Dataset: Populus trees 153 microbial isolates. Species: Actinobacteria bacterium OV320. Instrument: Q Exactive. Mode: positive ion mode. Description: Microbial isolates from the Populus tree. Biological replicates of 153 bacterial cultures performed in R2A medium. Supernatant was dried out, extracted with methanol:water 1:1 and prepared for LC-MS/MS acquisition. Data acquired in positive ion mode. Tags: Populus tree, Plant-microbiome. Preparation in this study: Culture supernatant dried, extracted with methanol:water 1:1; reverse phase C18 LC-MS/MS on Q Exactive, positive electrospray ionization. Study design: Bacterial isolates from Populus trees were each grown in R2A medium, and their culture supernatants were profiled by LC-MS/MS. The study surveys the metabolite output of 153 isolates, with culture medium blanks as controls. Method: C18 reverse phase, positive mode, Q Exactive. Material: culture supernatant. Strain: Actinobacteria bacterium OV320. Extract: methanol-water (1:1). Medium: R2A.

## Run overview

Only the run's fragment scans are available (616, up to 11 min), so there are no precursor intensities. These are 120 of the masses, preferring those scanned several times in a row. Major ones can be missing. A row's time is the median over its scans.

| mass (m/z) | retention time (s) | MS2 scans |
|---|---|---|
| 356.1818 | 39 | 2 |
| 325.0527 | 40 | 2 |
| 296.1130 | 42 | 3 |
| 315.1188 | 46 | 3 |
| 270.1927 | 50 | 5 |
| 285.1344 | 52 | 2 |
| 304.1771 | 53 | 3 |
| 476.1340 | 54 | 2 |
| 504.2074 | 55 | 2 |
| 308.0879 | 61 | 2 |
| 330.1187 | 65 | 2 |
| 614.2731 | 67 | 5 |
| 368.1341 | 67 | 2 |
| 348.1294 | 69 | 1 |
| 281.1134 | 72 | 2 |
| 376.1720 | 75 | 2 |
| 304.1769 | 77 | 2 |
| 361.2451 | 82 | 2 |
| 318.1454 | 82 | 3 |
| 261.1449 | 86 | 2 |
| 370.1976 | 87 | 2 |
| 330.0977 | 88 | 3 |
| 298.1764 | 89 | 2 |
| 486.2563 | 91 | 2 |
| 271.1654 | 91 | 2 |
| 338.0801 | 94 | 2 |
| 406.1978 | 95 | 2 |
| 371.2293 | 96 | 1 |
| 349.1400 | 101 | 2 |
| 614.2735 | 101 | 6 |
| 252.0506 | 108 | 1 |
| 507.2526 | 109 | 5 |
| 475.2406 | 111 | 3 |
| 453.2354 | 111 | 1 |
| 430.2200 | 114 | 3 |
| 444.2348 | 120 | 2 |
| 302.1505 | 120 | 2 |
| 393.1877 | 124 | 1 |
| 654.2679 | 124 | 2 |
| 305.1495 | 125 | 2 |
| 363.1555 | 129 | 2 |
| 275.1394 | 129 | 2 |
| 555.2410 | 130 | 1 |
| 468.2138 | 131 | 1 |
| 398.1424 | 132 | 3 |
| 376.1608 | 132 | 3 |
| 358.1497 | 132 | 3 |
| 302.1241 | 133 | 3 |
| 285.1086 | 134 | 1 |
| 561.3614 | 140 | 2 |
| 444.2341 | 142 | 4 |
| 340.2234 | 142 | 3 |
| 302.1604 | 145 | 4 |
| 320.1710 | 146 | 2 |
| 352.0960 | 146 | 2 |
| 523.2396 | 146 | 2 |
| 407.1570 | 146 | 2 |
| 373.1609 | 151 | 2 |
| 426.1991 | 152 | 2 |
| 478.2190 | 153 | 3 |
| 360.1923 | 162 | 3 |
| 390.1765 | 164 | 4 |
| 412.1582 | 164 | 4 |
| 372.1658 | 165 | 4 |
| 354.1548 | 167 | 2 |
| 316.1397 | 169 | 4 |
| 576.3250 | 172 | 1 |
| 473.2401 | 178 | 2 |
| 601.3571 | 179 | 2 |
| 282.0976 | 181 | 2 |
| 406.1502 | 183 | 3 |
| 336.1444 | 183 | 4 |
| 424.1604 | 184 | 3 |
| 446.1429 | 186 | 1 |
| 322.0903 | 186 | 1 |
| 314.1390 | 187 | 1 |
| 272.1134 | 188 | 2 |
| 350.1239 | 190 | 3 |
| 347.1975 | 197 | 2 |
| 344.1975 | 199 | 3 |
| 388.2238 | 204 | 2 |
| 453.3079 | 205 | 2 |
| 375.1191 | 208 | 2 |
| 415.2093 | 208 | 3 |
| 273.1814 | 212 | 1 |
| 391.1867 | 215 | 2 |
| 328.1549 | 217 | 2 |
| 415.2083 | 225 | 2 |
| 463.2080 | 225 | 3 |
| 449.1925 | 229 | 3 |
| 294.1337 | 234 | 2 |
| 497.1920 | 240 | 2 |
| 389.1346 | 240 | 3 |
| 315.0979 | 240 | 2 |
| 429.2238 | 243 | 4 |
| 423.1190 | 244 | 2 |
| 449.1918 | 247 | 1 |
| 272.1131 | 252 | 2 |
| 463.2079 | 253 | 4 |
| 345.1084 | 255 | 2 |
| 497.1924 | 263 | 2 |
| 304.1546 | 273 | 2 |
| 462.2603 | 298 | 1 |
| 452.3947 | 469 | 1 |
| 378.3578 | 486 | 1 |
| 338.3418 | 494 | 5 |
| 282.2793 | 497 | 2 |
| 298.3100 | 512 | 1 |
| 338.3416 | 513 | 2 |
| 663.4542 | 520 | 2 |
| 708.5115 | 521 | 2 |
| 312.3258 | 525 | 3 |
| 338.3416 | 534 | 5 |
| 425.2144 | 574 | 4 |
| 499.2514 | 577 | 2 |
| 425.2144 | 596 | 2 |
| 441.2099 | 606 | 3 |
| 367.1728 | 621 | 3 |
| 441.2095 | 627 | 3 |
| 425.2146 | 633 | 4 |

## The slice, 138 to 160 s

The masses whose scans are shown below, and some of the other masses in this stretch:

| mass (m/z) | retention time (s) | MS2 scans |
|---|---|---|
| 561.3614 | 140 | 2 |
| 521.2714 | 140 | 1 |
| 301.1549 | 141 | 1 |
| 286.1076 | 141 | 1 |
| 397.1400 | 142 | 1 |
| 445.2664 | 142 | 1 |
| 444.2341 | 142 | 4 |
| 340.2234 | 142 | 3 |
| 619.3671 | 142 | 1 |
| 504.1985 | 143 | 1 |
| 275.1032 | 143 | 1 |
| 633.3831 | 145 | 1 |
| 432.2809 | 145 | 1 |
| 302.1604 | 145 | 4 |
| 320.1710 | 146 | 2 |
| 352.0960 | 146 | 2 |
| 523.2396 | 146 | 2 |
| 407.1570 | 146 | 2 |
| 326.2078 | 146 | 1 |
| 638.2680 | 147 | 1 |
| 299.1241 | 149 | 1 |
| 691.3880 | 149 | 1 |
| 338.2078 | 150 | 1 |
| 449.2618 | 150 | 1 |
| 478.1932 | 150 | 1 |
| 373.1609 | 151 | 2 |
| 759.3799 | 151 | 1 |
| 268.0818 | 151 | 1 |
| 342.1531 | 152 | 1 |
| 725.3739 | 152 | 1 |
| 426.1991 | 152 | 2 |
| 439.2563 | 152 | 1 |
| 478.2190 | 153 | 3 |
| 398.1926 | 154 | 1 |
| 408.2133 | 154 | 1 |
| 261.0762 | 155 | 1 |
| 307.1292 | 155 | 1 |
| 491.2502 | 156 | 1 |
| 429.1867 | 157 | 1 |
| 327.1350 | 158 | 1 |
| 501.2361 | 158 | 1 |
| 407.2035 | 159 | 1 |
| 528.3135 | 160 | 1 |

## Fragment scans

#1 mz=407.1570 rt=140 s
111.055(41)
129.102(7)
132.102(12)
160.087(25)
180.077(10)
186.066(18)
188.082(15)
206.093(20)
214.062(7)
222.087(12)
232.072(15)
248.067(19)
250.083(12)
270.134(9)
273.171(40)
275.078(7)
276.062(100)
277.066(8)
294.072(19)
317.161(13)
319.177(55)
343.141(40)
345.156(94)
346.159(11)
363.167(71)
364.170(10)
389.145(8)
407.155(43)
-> Neutral losses: CO2 to 363.167, CH2O2 + H2O to 343.141. Tentative formulas, best first: C18H23N4O7+ 0.61. The first would be C18H22N4O7 as [M+H]+. If C18H23N4O7+: fragment formulas: 389.145 C18H21N4O6+, 363.167 C17H23N4O5+, 345.156 C17H21N4O4+, 343.141 C17H19N4O4+, 319.177 C16H23N4O3+, 317.161 C16H21N4O3+, 294.072 C12H12N3O6+, 276.062 C12H10N3O5+, 275.078 C12H11N4O4+, 273.171 C15H21N4O+, 270.134 C13H20NO5+, 250.083 C11H12N3O4+, 248.067 C11H10N3O4+, 232.072 C11H10N3O3+, 222.087 C10H12N3O3+, 214.062 C11H8N3O2+, 206.093 C10H12N3O2+, 188.082 C10H10N3O+, 186.066 C10H8N3O+, 180.077 C8H10N3O2+, 160.087 C9H10N3+, 132.102 C6H14NO2+, 129.102 C6H13N2O+, 111.055 C5H7N2O+.

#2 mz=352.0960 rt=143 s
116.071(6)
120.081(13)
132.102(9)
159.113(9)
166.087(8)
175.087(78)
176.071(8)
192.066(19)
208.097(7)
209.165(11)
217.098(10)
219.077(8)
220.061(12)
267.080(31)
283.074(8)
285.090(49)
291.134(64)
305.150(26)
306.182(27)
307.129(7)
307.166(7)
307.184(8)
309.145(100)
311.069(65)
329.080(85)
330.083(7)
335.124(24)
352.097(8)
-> Low-mass fragments fit 132.102 C6H14NO2+, 120.081 C8H10N+, 116.071 C5H10NO2+.

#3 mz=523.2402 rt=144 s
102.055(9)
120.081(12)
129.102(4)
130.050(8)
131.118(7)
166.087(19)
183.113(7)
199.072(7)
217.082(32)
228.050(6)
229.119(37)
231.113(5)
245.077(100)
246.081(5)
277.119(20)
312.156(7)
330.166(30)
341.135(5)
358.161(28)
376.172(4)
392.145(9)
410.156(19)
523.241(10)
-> C24H35N4O9+; most likely C24H34N4O9 as [M+H]+. No structure assigned.
Peak formulas, by exact mass:
- 102.055 = C4H8NO2+
- 120.081 = C8H10N+
- 129.102 = C6H13N2O+
- 130.050 = C5H8NO3+
- 131.118 = C6H15N2O+
- 166.087 = C9H12NO2+
- 183.113 = C9H15N2O2+
- 199.072 = C8H11N2O4+
- 217.082 = C8H13N2O5+
- 228.050 = C9H10NO6+
- 229.119 = C10H17N2O4+
- 231.113 = C13H15N2O2+
- 245.077 = C9H13N2O6+
- 277.119 = C14H17N2O4+
- 312.156 = C14H22N3O5+
- 330.166 = C14H24N3O6+
- 341.135 = C15H21N2O7+
- 358.161 = C15H24N3O7+
- 376.172 = C15H26N3O8+
- 392.145 = C18H22N3O7+
- 410.156 = C18H24N3O8+
- 523.241 = precursor

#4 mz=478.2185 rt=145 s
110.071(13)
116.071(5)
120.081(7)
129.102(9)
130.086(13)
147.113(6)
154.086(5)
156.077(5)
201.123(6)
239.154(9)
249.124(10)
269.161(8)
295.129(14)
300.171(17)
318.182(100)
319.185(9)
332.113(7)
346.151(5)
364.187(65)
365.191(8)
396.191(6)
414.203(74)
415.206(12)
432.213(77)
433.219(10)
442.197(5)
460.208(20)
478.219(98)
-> C23H32N3O8+; most likely C23H31N3O8 as [M+H]+. No structure assigned. Class: Carboxylic acids and derivatives.
Peak formulas, by exact mass:
- 110.071 = C5H8N3+
- 116.071 = C5H10NO2+
- 120.081 = C8H10N+
- 129.102 = C6H13N2O+
- 130.086 = C6H12NO2+
- 147.113 = C6H15N2O2+
- 154.086 = C8H12NO2+
- 156.077 = C6H10N3O2+
- 201.123 = C9H17N2O3+
- 239.154 = C16H19N2+
- 249.124 = C13H17N2O3+
- 269.161 = C11H25O7+
- 295.129 = C14H19N2O5+
- 300.171 = C17H22N3O2+
- 318.182 = C17H24N3O3+
- 332.113 = C17H18NO6+
- 346.151 = C15H24NO8+
- 364.187 = C18H26N3O5+
- 396.191 = C22H26N3O4+
- 414.203 = C22H28N3O5+ loss of CH2O2 + H2O
- 432.213 = C22H30N3O6+ loss of CH2O2
- 442.197 = C23H28N3O6+ loss of 2 H2O
- 460.208 = C23H30N3O7+ loss of H2O
- 478.219 = precursor

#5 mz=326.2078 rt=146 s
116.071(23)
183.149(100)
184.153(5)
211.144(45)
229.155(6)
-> C16H28N3O4+; most likely C16H27N3O4 as [M+H]+. No structure assigned.
Ranked candidates for C16H27N3O4 [M+H]+:
- Pro-Ile-Pro, CCC(C)C(NC(=O)C1CCCN1)C(=O)N1CCCC1C(=O)O, p=0.47
- Pro-Leu-Pro, CC(C)CC(NC(=O)C1CCCN1)C(=O)N1CCCC1C(=O)O, p=0.14
- other, p=0.39
Peak formulas, by exact mass:
- 116.071 = C5H10NO2+
- 183.149 = C10H19N2O+
- 211.144 = C11H19N2O2+
- 229.155 = C11H21N2O3+ loss of C5H7NO

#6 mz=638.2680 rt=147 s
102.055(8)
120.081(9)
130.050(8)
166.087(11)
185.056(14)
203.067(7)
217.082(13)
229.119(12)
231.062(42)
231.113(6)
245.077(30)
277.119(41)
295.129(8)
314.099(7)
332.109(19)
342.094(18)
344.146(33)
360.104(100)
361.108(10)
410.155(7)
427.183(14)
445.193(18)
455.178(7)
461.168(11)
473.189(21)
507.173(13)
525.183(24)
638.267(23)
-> C28H40N5O12+; most likely C28H39N5O12 as [M+H]+. No structure assigned. Class: Carboxylic acids and derivatives.
Peak formulas, by exact mass:
- 102.055 = C4H8NO2+
- 120.081 = C8H10N+
- 130.050 = C5H8NO3+
- 166.087 = C9H12NO2+
- 185.056 = C7H9N2O4+
- 203.067 = C7H11N2O5+
- 217.082 = C8H13N2O5+
- 229.119 = C10H17N2O4+
- 231.062 = C8H11N2O6+
- 231.113 = C13H15N2O2+
- 245.077 = C9H13N2O6+
- 277.119 = C14H17N2O4+
- 295.129 = C14H19N2O5+
- 314.099 = C12H16N3O7+
- 360.104 = C13H18N3O9+
- 410.155 = C18H24N3O8+
- 445.193 = C18H29N4O9+
- 455.178 = C19H27N4O9+
- 473.189 = C19H29N4O10+
- 507.173 = C22H27N4O10+
- 525.183 = C22H29N4O11+
- 638.267 = precursor

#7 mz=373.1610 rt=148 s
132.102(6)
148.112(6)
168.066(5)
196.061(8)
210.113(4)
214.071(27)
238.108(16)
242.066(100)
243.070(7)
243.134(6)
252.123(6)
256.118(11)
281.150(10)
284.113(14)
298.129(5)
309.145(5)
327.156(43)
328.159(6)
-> C16H25N2O8+; most likely C16H24N2O8 as [M+H]+. No structure assigned. Class: Carboxylic acids and derivatives.
Peak formulas, by exact mass:
- 132.102 = C6H14NO2+
- 148.112 = C10H14N+
- 168.066 = C8H10NO3+
- 196.061 = C9H10NO4+
- 210.113 = C11H16NO3+
- 214.071 = C9H12NO5+
- 238.108 = C12H16NO4+
- 242.066 = C10H12NO6+
- 243.134 = C11H19N2O4+
- 252.123 = C13H18NO4+
- 256.118 = C12H18NO5+
- 281.150 = C14H21N2O4+ loss of C2H4O4
- 284.113 = C13H18NO6+ loss of C3H7NO2
- 298.129 = C14H20NO6+ loss of C2H5NO2
- 309.145 = C15H21N2O5+ loss of CH2O2 + H2O
- 327.156 = C15H23N2O6+ loss of CH2O2

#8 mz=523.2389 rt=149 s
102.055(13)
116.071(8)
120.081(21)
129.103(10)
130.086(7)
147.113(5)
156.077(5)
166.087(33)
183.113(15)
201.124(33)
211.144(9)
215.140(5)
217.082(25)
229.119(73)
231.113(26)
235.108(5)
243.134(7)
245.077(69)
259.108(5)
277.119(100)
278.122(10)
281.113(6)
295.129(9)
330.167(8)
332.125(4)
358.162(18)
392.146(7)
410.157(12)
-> C24H35N4O9+; most likely C24H34N4O9 as [M+H]+. No structure assigned.
Peak formulas, by exact mass:
- 102.055 = C4H8NO2+
- 116.071 = C5H10NO2+
- 120.081 = C8H10N+
- 129.103 = C6H13N2O+
- 130.086 = C6H12NO2+
- 147.113 = C6H15N2O2+
- 156.077 = C6H10N3O2+
- 166.087 = C9H12NO2+
- 183.113 = C9H15N2O2+
- 201.124 = C9H17N2O3+
- 211.144 = C11H19N2O2+
- 215.140 = C10H19N2O3+
- 217.082 = C8H13N2O5+
- 229.119 = C10H17N2O4+
- 231.113 = C13H15N2O2+
- 235.108 = C12H15N2O3+
- 243.134 = C11H19N2O4+
- 245.077 = C9H13N2O6+
- 259.108 = C14H15N2O3+
- 277.119 = C14H17N2O4+
- 281.113 = C13H17N2O5+
- 295.129 = C14H19N2O5+
- 330.167 = C14H24N3O6+
- 332.125 = C16H18N3O5+
- 358.162 = C15H24N3O7+
- 392.146 = C18H22N3O7+
- 410.157 = C18H24N3O8+

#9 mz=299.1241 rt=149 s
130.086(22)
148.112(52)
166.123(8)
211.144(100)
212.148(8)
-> Tentative formulas, best first: C13H19N2O6+ 0.81. The first would be C13H18N2O6 as [M+H]+. If C13H19N2O6+: fragment formulas: 211.144 C11H19N2O2+, 166.123 C10H16NO+, 148.112 C10H14N+, 130.086 C6H12NO2+.

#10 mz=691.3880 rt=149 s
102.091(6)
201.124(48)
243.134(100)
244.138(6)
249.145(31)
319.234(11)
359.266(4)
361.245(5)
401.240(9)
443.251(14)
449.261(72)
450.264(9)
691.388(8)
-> C30H55N6O12+; most likely C30H54N6O12 as [M+H]+. No structure assigned.
Peak formulas, by exact mass:
- 102.091 = C5H12NO+
- 201.124 = C9H17N2O3+
- 319.234 = C14H31N4O4+
- 359.266 = C17H35N4O4+
- 361.245 = C16H33N4O5+
- 449.261 = C19H37N4O8+
- 691.388 = precursor

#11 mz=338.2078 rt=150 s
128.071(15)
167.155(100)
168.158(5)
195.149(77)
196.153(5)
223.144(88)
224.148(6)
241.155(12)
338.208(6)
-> C17H28N3O4+; most likely C17H27N3O4 as [M+H]+. No structure assigned. Class: Carboxylic acids and derivatives.
Peak formulas, by exact mass:
- 128.071 = C6H10NO2+
- 167.155 = C10H19N2+
- 195.149 = C11H19N2O+
- 223.144 = C12H19N2O2+
- 241.155 = C12H21N2O3+ loss of C5H7NO
- 338.208 = precursor

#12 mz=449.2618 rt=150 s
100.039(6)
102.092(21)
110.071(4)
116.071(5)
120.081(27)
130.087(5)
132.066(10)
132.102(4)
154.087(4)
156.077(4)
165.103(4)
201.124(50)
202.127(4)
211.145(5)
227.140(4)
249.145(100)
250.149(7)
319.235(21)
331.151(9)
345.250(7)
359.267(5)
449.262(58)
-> C19H37N4O8+; most likely C19H36N4O8 as [M+H]+. No structure assigned.
Peak formulas, by exact mass:
- 100.039 = C4H6NO2+
- 102.092 = C5H12NO+
- 110.071 = C5H8N3+
- 116.071 = C5H10NO2+
- 120.081 = C8H10N+
- 130.087 = C6H12NO2+
- 132.066 = C5H10NO3+
- 132.102 = C6H14NO2+
- 154.087 = C8H12NO2+
- 156.077 = C6H10N3O2+
- 165.103 = C9H13N2O+
- 201.124 = C9H17N2O3+
- 211.145 = C11H19N2O2+
- 227.140 = C11H19N2O3+
- 249.145 = C10H21N2O5+
- 319.235 = C14H31N4O4+
- 331.151 = C14H23N2O7+
- 345.250 = C16H33N4O4+
- 359.267 = C17H35N4O4+ loss of C2H2O4
- 449.262 = precursor

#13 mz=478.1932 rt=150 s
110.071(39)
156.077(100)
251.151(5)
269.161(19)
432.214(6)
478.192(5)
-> Unknown.

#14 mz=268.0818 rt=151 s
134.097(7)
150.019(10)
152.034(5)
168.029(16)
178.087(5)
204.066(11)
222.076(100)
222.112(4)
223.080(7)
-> C12H14NO6+; most likely C12H13NO6 as [M+H]+. No structure assigned.
Ranked candidates for C12H13NO6 [M+H]+:
- O=C(O)CC=CC=C1C=C(C(=O)O)NC(C(=O)O)C1 (in silico), p=0.05
- 5-(1,3-dioxepan-2-yl)pyridine-2,3-dicarboxylic acid, O=C(O)c1cc(C2OCCCCO2)cnc1C(=O)O, p=0.05
- other, p=0.90
Peak formulas, by exact mass:
- 134.097 = C9H12N+
- 150.019 = C7H4NO3+
- 152.034 = C7H6NO3+
- 168.029 = C7H6NO4+
- 178.087 = C10H12NO2+ loss of C2H2O4
- 204.066 = C11H10NO3+ loss of CH2O2 + H2O
- 222.076 = C11H12NO4+ loss of CH2O2

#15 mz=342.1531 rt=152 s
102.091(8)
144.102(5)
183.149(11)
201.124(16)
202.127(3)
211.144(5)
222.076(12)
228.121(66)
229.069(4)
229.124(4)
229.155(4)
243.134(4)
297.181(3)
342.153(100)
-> C14H25NNaO7+; most likely C14H25NO7 as [M+Na]+. No structure assigned. Class: Carboxylic acids and derivatives. This ion alone may not settle the call.
Peak formulas, by exact mass:
- 102.091 = C5H12NO+
- 144.102 = C7H14NO2+
- 222.076 = C11H12NO4+
- 228.121 = C9H19NNaO4+
- 229.069 = C8H14NaO6+
- 342.153 = precursor

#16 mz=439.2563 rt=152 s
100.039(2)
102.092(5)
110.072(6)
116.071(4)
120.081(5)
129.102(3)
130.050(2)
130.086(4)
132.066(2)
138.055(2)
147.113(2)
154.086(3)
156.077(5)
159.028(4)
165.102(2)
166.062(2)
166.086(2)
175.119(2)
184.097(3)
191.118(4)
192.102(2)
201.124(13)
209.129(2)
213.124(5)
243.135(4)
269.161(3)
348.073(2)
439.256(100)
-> Low-mass fragments fit 147.113 C6H15N2O2+, 132.066 C5H10NO3+, 130.050 C5H8NO3+, 120.081 C8H10N+, 116.071 C5H10NO2+, 100.039 C4H6NO2+. Possible markers: 120.081 (phenylalanine immonium). Tentative formulas, best first: C21H35N4O6+ 0.23.

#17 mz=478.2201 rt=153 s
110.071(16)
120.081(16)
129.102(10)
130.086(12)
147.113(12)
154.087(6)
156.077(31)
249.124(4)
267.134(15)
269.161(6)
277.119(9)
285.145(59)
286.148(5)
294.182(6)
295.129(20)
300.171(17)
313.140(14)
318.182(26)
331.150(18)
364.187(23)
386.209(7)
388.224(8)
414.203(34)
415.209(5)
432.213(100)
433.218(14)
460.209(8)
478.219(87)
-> C23H32N3O8+; most likely C23H31N3O8 as [M+H]+. No structure assigned. Class: Carboxylic acids and derivatives.
Peak formulas, by exact mass:
- 110.071 = C5H8N3+
- 120.081 = C8H10N+
- 129.102 = C6H13N2O+
- 130.086 = C6H12NO2+
- 147.113 = C6H15N2O2+
- 154.087 = C8H12NO2+
- 156.077 = C6H10N3O2+
- 249.124 = C13H17N2O3+
- 267.134 = C13H19N2O4+
- 269.161 = C11H25O7+
- 277.119 = C14H17N2O4+
- 285.145 = C13H21N2O5+
- 294.182 = C15H24N3O3+
- 295.129 = C14H19N2O5+
- 300.171 = C17H22N3O2+
- 313.140 = C14H21N2O6+
- 318.182 = C17H24N3O3+
- 331.150 = C14H23N2O7+
- 364.187 = C18H26N3O5+
- 386.209 = C21H28N3O4+ loss of C2H4O4
- 388.224 = C21H30N3O4+ loss of C2H2O4
- 414.203 = C22H28N3O5+ loss of CH2O2 + H2O
- 432.213 = C22H30N3O6+ loss of CH2O2
- 460.209 = C23H30N3O7+ loss of H2O
- 478.219 = precursor

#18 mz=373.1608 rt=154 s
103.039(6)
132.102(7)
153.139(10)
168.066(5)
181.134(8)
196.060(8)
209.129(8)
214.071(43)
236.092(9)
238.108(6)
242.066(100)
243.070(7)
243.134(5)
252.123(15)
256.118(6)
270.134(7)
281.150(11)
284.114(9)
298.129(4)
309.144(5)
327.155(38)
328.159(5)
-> C16H25N2O8+; most likely C16H24N2O8 as [M+H]+. No structure assigned. Class: Carboxylic acids and derivatives.
Peak formulas, by exact mass:
- 103.039 = C4H7O3+
- 132.102 = C6H14NO2+
- 153.139 = C9H17N2+
- 168.066 = C8H10NO3+
- 181.134 = C10H17N2O+
- 196.060 = C9H10NO4+
- 209.129 = C11H17N2O2+
- 214.071 = C9H12NO5+
- 236.092 = C12H14NO4+
- 238.108 = C12H16NO4+
- 242.066 = C10H12NO6+
- 243.134 = C11H19N2O4+
- 252.123 = C13H18NO4+
- 256.118 = C12H18NO5+
- 270.134 = C13H20NO5+
- 281.150 = C14H21N2O4+ loss of C2H4O4
- 284.114 = C13H18NO6+ loss of C3H7NO2
- 298.129 = C14H20NO6+ loss of C2H5NO2
- 309.144 = C15H21N2O5+ loss of CH2O2 + H2O
- 327.155 = C15H23N2O6+ loss of CH2O2

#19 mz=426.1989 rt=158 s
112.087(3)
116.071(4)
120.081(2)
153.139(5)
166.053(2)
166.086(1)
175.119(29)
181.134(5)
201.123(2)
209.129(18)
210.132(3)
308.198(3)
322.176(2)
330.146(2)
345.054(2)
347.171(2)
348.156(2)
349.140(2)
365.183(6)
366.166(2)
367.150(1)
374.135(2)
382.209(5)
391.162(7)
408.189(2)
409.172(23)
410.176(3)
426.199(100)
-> Ion formula probably C18H28N5O7+.
Peak formulas, by exact mass:
- 112.087 = C5H10N3+
- 116.071 = C5H10NO2+
- 120.081 = C8H10N+
- 153.139 = C9H17N2+
- 166.086 = C9H12NO2+
- 175.119 = C6H15N4O2+
- 181.134 = C10H17N2O+
- 201.123 = C9H17N2O3+
- 209.129 = C11H17N2O2+
- 308.198 = C16H26N3O3+
- 322.176 = C16H24N3O4+
- 330.146 = C17H20N3O4+
- 347.171 = C17H23N4O4+ loss of CH5NO3
- 348.156 = C17H22N3O5+ loss of CH6N2O2
- 349.140 = C17H21N2O6+ loss of CH7N3O
- 365.183 = C17H25N4O5+ loss of CH3NO2
- 366.166 = C17H24N3O6+ loss of CH4N2O
- 367.150 = C17H23N2O7+ loss of CH5N3
- 382.209 = C17H28N5O5+ loss of CO2
- 391.162 = C18H23N4O6+ loss of H2O + NH3
- 408.189 = C18H26N5O6+ loss of H2O
- 409.172 = C18H25N4O7+ loss of NH3
- 426.199 = precursor

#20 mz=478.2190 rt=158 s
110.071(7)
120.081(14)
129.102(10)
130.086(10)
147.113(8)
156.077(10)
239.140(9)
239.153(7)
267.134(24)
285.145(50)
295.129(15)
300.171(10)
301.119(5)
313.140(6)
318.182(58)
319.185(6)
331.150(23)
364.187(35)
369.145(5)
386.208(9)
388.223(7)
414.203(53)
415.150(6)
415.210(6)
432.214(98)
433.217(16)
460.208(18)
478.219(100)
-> C23H32N3O8+; most likely C23H31N3O8 as [M+H]+. No structure assigned. Class: Carboxylic acids and derivatives.
Peak formulas, by exact mass:
- 110.071 = C5H8N3+
- 120.081 = C8H10N+
- 129.102 = C6H13N2O+
- 130.086 = C6H12NO2+
- 147.113 = C6H15N2O2+
- 156.077 = C6H10N3O2+
- 239.140 = C12H19N2O3+
- 239.153 = C16H19N2+
- 267.134 = C13H19N2O4+
- 285.145 = C13H21N2O5+
- 295.129 = C14H19N2O5+
- 300.171 = C17H22N3O2+
- 301.119 = C16H17N2O4+
- 313.140 = C14H21N2O6+
- 318.182 = C17H24N3O3+
- 331.150 = C14H23N2O7+
- 364.187 = C18H26N3O5+
- 369.145 = C20H21N2O5+
- 386.208 = C21H28N3O4+ loss of C2H4O4
- 388.223 = C21H30N3O4+ loss of C2H2O4
- 414.203 = C22H28N3O5+ loss of CH2O2 + H2O
- 415.150 = C21H23N2O7+
- 432.214 = C22H30N3O6+ loss of CH2O2
- 460.208 = C23H30N3O7+ loss of H2O
- 478.219 = precursor

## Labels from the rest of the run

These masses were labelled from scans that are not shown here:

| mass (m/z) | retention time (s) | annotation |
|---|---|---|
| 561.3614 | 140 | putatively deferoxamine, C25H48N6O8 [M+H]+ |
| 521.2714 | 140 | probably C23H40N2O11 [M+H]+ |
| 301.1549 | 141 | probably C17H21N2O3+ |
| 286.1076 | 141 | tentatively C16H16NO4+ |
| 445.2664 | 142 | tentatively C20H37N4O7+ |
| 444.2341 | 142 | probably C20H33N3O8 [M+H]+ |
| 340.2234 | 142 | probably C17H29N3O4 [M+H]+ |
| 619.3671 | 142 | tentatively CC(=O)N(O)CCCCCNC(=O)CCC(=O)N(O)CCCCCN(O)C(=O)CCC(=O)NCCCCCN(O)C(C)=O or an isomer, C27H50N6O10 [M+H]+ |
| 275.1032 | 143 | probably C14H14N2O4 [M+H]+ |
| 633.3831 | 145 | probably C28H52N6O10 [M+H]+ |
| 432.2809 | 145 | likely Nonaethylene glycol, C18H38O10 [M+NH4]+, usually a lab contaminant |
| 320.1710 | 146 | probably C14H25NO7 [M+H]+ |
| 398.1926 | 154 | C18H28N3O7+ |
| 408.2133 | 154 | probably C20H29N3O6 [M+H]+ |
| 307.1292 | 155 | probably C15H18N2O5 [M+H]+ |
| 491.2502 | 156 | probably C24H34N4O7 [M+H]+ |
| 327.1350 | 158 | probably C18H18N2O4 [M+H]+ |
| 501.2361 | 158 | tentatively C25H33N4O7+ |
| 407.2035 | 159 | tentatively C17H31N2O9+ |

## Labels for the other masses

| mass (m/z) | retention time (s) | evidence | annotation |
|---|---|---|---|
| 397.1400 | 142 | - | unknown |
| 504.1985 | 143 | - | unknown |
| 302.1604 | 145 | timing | probably [M+H-H2O]+ of the molecule that gives 320.1710 (C14H25NO7) |
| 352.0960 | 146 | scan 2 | unknown |
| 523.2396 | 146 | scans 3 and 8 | probably C24H34N4O9 [M+H]+ |
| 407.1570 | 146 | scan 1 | unknown |
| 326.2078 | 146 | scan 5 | probably C16H27N3O4 [M+H]+ |
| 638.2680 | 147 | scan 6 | probably C28H39N5O12 [M+H]+ |
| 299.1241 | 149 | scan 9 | unknown |
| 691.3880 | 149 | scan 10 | probably C30H54N6O12 [M+H]+ |
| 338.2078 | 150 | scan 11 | probably C17H27N3O4 [M+H]+ |
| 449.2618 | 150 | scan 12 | probably C19H36N4O8 [M+H]+ |
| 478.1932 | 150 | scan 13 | unknown |
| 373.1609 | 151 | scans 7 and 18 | probably C16H24N2O8 [M+H]+ |
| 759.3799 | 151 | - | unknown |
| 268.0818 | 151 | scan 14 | probably C12H13NO6 [M+H]+ |
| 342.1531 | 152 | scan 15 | probably C14H25NO7 [M+Na]+ |
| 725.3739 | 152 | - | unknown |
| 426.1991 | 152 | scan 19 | tentatively C18H28N5O7+ |
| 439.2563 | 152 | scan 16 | unknown |
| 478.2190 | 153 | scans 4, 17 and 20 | probably C23H31N3O8 [M+H]+ |
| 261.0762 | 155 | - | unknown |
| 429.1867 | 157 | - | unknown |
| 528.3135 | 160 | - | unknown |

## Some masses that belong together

- At 146 s, 2 masses probably come from one molecule, C14H25NO7: 320.1710 [M+H]+ and 302.1604 [M+H-H2O]+.